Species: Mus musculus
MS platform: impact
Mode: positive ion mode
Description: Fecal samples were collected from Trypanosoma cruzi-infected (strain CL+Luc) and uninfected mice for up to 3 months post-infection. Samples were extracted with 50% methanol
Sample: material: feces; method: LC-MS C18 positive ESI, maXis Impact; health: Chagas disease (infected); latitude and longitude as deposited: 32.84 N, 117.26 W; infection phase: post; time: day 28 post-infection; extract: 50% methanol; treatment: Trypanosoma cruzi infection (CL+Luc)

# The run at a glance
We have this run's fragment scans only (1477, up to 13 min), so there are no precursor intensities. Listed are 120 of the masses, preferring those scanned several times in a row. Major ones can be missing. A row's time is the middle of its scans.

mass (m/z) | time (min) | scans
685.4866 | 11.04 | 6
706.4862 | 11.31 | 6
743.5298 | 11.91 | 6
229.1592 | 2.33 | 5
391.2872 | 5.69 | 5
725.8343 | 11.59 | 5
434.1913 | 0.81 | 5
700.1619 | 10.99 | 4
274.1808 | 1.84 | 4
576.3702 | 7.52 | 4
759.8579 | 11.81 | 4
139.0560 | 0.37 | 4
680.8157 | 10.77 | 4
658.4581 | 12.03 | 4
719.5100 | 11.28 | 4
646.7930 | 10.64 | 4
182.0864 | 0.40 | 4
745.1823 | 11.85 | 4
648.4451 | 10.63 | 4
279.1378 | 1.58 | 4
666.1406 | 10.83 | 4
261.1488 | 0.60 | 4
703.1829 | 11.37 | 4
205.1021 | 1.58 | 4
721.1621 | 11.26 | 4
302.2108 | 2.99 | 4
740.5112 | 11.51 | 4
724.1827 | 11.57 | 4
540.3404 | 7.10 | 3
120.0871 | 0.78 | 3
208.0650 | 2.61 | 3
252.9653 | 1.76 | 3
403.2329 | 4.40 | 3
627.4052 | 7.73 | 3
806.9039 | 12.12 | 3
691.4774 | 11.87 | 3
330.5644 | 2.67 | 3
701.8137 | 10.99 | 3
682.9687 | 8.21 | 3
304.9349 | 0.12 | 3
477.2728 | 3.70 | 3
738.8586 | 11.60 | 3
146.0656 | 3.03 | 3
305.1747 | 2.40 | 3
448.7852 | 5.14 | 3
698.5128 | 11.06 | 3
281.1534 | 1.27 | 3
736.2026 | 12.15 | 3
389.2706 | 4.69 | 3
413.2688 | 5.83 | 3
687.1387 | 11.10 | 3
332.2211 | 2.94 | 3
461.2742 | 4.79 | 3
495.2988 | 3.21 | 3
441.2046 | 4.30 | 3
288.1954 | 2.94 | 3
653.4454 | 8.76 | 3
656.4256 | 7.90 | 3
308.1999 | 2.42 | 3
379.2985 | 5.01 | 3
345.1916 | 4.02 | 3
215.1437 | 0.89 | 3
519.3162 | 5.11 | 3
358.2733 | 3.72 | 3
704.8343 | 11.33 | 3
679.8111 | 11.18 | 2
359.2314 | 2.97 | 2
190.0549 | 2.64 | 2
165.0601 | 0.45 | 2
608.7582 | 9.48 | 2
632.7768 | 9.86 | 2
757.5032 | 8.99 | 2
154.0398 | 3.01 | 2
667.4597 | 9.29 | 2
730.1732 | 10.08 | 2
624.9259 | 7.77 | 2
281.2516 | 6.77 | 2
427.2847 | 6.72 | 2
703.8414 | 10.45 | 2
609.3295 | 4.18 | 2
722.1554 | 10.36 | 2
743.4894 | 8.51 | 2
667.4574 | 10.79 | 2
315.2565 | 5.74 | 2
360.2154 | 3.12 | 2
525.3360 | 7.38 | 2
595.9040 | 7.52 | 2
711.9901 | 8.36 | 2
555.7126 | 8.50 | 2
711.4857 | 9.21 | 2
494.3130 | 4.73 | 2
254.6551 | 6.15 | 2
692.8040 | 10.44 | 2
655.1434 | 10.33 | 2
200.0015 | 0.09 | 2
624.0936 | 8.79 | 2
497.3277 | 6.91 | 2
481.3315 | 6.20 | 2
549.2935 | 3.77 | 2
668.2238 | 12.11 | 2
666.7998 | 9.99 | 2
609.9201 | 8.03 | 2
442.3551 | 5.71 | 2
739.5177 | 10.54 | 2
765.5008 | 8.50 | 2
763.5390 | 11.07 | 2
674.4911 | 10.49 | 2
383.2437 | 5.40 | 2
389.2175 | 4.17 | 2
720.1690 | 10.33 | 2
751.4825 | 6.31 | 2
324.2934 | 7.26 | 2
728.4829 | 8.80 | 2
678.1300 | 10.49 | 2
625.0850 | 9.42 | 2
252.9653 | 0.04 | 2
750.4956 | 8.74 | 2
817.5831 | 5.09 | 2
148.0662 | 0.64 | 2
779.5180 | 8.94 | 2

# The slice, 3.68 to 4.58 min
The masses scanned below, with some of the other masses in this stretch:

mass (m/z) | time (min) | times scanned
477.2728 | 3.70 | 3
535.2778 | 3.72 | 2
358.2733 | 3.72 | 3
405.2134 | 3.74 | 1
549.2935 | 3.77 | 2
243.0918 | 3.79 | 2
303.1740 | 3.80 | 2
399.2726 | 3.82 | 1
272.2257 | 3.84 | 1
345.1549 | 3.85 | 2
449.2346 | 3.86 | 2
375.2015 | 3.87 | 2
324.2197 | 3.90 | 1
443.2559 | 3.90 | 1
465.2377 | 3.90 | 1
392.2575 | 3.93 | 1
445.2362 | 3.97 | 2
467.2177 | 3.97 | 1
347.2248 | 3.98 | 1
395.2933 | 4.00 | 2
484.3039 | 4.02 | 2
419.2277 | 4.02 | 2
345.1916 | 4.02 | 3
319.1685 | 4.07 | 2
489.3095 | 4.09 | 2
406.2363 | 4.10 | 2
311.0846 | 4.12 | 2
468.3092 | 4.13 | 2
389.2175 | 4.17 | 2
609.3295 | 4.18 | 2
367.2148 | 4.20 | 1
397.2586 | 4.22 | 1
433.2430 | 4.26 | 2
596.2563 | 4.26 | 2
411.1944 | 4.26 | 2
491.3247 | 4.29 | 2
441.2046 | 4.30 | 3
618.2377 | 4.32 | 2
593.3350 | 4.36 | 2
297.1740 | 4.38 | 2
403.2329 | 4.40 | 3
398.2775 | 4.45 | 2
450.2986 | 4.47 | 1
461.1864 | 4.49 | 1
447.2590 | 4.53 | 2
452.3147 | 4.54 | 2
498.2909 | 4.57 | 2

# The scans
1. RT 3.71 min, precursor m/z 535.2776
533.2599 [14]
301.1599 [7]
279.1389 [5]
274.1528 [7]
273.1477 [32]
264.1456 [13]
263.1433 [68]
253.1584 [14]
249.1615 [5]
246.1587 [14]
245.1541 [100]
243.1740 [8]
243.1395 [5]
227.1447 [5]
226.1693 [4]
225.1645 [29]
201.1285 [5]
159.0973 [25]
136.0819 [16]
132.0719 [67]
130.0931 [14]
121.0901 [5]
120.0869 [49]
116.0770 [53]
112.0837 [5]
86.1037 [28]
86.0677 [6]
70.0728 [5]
C26H39N4O8+; most likely C26H38N4O8 as [M+H]+. No structure assigned.

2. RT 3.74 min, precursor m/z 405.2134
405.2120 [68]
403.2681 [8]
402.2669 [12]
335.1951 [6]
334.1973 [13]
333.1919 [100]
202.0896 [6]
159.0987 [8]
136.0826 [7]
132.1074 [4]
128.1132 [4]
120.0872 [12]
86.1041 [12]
C17H34NaO9+; most likely C17H34O9 as [M+Na]+. No structure assigned. Estimated probability 0.82.
Ranked candidates for C17H34O9 [M+Na]+: CCOCCOCCOCCOCCOCCOCCOCCC(=O)O: 24% | none of these: 76%

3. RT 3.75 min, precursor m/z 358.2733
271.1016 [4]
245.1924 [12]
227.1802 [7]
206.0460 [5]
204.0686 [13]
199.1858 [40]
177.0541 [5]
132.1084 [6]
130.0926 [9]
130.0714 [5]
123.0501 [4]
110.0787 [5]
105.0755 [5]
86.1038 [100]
Best ion formula, uncertain: C18H36N3O4+. Much of the strong signal is not assigned to this ion.

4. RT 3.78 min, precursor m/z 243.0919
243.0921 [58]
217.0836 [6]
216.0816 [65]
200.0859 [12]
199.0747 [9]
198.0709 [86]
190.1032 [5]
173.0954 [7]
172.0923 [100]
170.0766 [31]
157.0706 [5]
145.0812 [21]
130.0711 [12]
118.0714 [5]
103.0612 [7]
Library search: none. Tentative formulas, best first: C9H15N4O2S+ 0.75. If right, neutral C9H14N4O2S, [M+H]+. If C9H15N4O2S+: fragment formulas: 216.0816 C8H14N3O2S+, 200.0859 C8H14N3OS+, 198.0709 C8H12N3OS+, 172.0923 C7H14N3S+, 170.0766 C7H12N3S+, 145.0812 C6H13N2S+. Neutral losses: HCN to 216.0816, HNCO to 200.0859, CH3NO to 198.0709.

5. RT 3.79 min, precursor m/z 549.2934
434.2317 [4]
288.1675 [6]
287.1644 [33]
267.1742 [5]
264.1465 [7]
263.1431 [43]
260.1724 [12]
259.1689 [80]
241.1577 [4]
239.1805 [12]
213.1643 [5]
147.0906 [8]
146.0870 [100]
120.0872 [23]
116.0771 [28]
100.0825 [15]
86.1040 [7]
Best ion formula, uncertain: C27H41N4O8+.

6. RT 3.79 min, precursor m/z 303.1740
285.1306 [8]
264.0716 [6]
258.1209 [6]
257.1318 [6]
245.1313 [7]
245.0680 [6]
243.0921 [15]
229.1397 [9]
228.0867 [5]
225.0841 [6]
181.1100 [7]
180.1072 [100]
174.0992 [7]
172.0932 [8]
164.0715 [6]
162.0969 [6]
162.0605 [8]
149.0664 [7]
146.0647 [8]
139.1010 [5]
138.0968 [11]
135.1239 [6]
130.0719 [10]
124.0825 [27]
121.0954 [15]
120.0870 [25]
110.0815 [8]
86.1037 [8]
Best ion formula, uncertain: C17H23N2O3+. A better scan would help confirm this. Much of the strong signal is not assigned to this ion.

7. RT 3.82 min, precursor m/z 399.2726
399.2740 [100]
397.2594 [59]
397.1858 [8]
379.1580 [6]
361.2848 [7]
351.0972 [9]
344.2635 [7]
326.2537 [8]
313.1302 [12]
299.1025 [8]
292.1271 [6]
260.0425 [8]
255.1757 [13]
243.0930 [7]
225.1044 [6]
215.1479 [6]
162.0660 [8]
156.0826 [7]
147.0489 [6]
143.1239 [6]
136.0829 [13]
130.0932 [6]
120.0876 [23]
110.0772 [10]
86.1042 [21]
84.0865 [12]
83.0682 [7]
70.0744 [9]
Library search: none. Formula: undetermined. Small ions: 156.0826 C11H10N+.

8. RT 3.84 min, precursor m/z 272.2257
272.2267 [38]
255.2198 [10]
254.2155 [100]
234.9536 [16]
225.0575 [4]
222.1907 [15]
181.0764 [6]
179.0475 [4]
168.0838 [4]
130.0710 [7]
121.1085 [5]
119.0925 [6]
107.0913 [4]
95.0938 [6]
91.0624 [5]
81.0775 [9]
Best ion formula, uncertain: C15H30NO3+. A better scan would help confirm this.

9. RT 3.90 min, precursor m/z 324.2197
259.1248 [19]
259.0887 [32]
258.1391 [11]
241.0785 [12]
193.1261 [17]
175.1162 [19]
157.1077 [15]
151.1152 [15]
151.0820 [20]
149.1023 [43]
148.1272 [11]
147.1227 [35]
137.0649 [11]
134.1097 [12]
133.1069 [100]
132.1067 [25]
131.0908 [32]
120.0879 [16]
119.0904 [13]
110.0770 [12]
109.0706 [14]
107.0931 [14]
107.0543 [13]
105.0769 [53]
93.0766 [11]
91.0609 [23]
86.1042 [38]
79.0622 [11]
Best ion formula, uncertain: C18H30NO4+. Much of the strong signal is not assigned to this ion.

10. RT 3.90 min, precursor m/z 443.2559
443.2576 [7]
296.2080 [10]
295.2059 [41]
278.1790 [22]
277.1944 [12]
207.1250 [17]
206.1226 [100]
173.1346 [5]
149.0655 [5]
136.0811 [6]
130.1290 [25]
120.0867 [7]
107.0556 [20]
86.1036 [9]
Best ion formula, uncertain: C25H35N2O5+. A better scan would help confirm this. Much of the strong signal is not assigned to this ion.

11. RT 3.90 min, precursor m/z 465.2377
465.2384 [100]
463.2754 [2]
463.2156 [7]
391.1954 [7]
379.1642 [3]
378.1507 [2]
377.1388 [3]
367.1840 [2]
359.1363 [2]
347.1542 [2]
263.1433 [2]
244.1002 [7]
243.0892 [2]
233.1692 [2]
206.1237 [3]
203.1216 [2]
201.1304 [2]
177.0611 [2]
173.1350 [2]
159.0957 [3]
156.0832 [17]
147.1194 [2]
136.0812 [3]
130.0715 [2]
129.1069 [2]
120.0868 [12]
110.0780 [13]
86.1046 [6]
Best ion formula, uncertain: C25H34N2NaO5+. This ion alone may not settle the call.

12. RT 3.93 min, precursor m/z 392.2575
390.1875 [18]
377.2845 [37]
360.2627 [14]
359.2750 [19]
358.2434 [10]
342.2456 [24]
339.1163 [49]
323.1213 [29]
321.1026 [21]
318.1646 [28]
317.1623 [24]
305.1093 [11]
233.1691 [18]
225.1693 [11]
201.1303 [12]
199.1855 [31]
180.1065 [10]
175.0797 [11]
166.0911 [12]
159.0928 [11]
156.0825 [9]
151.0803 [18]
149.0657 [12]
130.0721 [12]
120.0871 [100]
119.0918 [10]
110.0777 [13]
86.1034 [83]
Best ion formula, uncertain: C21H34N3O4+. A better scan would help confirm this. Much of the strong signal is not assigned to this ion.

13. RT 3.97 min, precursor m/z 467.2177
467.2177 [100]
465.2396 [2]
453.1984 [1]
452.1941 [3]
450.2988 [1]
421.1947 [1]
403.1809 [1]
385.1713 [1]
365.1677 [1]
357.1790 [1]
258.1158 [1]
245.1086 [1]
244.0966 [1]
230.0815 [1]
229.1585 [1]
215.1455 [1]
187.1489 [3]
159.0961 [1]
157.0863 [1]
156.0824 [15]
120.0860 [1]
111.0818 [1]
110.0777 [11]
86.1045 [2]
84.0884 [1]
Best ion formula, uncertain: C24H32N2NaO6+. This ion alone may not settle the call. Estimated probability 0.64.
Assigned peaks: 156.0824 C11H10N+ | 187.1489 C14H19+ | 215.1455 C15H19O+ | 258.1158 C15H16NO3+ | 357.1790 C18H26N2NaO4+ | 467.2177 C24H32N2NaO6+ precursor

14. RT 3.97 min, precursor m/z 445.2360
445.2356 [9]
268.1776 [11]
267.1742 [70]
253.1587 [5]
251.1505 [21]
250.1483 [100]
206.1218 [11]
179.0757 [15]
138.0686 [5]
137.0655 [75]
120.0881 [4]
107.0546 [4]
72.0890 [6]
[M+H]+ of C24H32N2O6; best candidate, uncertain: JBIR-94, COc1cc(CCC(=O)NCCCCNC(=O)CCc2ccc(O)c(OC)c2)ccc1O. Estimated probability 0.60. Class: Phenols.
Ranked candidates for C24H32N2O6 [M+H]+: JBIR-94, COc1cc(CCC(=O)NCCCCNC(=O)CCc2ccc(O)c(OC)c2)ccc1O: 60% | COc1ccc(CCC(=O)NCCCCNC(=O)CCc2ccc(OC)c(O)c2)cc1O (in silico): 3% | none of these: 37%
Assigned peaks: 253.1587 C18H21O+

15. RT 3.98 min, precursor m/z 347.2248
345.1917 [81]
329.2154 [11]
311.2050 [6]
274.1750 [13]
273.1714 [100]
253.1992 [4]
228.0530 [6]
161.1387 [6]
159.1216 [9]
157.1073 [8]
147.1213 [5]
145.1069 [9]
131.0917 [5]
The ion is C21H31O4+. A better scan would help confirm this. Much of the strong signal is not assigned to this ion.

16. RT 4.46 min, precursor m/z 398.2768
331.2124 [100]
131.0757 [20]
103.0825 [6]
C18H40NO8+; most likely C18H36O8 as [M+NH4]+. No structure assigned. This ion alone may not settle the call. Estimated probability 0.79.
Assigned peaks: 331.2124 C17H31O6+

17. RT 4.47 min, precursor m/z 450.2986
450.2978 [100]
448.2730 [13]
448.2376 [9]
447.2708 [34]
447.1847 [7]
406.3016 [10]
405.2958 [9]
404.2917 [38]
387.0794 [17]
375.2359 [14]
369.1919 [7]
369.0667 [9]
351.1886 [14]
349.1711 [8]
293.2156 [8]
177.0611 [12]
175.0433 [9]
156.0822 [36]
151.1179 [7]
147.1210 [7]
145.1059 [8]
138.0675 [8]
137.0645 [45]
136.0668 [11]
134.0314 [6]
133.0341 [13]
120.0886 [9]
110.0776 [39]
Best ion formula, uncertain: C24H40N3O5+. A better scan would help confirm this.

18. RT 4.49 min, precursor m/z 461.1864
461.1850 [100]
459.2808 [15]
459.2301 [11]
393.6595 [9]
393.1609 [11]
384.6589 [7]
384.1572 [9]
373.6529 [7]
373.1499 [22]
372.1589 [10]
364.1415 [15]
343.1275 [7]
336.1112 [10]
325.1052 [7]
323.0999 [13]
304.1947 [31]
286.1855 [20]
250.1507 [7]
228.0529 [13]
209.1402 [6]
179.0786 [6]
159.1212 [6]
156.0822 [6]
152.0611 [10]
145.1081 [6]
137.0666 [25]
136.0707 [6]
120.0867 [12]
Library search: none. Formula: undetermined. Small ions: 156.0822 C11H10N+, 145.1081 C5H13N4O+.

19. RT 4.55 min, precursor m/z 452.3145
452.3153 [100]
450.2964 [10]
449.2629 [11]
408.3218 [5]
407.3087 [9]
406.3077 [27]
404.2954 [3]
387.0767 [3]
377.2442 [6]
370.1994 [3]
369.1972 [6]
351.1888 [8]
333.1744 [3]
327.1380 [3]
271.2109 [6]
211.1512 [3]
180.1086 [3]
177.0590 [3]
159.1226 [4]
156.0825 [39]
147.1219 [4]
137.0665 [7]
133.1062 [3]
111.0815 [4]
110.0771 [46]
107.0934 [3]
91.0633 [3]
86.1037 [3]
The ion is C24H42N3O5+. A better scan would help confirm this.

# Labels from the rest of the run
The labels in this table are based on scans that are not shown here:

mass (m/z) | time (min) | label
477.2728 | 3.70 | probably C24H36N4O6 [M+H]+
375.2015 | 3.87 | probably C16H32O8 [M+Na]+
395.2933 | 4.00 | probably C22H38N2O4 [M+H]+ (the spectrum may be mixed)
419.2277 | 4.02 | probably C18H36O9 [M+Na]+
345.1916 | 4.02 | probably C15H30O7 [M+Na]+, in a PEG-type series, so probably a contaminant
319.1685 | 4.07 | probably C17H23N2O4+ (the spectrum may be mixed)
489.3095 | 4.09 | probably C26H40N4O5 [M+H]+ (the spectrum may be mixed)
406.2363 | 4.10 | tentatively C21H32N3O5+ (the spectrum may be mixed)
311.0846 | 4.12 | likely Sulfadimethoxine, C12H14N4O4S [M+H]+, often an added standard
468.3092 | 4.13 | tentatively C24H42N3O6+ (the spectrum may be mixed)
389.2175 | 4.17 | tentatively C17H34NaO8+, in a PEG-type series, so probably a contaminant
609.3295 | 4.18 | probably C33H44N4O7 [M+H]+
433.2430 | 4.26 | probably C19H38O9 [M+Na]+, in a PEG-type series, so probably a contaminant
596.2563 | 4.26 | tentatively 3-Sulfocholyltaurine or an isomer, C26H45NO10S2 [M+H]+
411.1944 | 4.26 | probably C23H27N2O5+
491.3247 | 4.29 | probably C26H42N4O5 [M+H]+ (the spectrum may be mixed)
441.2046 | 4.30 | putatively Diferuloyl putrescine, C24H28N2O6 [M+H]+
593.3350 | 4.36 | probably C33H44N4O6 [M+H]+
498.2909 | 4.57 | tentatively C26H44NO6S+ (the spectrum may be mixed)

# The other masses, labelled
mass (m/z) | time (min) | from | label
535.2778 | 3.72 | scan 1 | probably C26H38N4O8 [M+H]+
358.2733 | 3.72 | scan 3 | tentatively C18H36N3O4+ (the spectrum may be mixed)
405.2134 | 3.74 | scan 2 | probably C17H34O9 [M+Na]+
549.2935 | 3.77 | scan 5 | tentatively C27H41N4O8+
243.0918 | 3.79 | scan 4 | unlabelled
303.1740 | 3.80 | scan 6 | tentatively C17H23N2O3+ (the spectrum may be mixed)
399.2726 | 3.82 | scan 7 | unlabelled
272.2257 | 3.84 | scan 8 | tentatively C15H30NO3+
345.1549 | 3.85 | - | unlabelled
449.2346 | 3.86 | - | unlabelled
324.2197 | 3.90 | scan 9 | tentatively C18H30NO4+ (the spectrum may be mixed)
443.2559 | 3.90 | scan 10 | tentatively C25H35N2O5+ (the spectrum may be mixed)
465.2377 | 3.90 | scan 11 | tentatively C25H34N2NaO5+
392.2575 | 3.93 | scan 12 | tentatively C21H34N3O4+ (the spectrum may be mixed)
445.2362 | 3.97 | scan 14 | tentatively JBIR-94, C24H32N2O6 [M+H]+
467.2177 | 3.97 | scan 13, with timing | probably [M+Na]+ of the molecule that gives 445.2362 (tentatively JBIR-94)
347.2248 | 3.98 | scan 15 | probably C21H31O4+ (the spectrum may be mixed)
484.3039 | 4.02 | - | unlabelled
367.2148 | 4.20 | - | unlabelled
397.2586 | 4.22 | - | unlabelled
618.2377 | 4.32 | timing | probably [M+Na]+ of the molecule that gives 596.2563 (tentatively 3-Sulfocholyltaurine or an isomer)
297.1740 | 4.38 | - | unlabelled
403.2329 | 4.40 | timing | probably [M+Na]+ of the molecule that gives 398.2775 (C18H36O8)
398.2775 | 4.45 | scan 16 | probably C18H36O8 [M+NH4]+
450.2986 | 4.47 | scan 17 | tentatively C24H40N3O5+
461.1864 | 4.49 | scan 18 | unlabelled
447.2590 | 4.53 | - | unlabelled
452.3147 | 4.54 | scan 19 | probably C24H42N3O5+

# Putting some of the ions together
- At 3.97 min, 2 masses probably come from one molecule, tentatively JBIR-94 (C24H32N2O6): 445.2362 [M+H]+ and 467.2177 [M+Na]+.
- At 4.26 min, 2 masses probably come from one molecule, tentatively 3-Sulfocholyltaurine or an isomer (C26H45NO10S2): 596.2563 [M+H]+ and 618.2377 [M+Na]+.
- At 4.45 min, 2 masses probably come from one molecule, C18H36O8: 398.2775 [M+NH4]+ and 403.2329 [M+Na]+.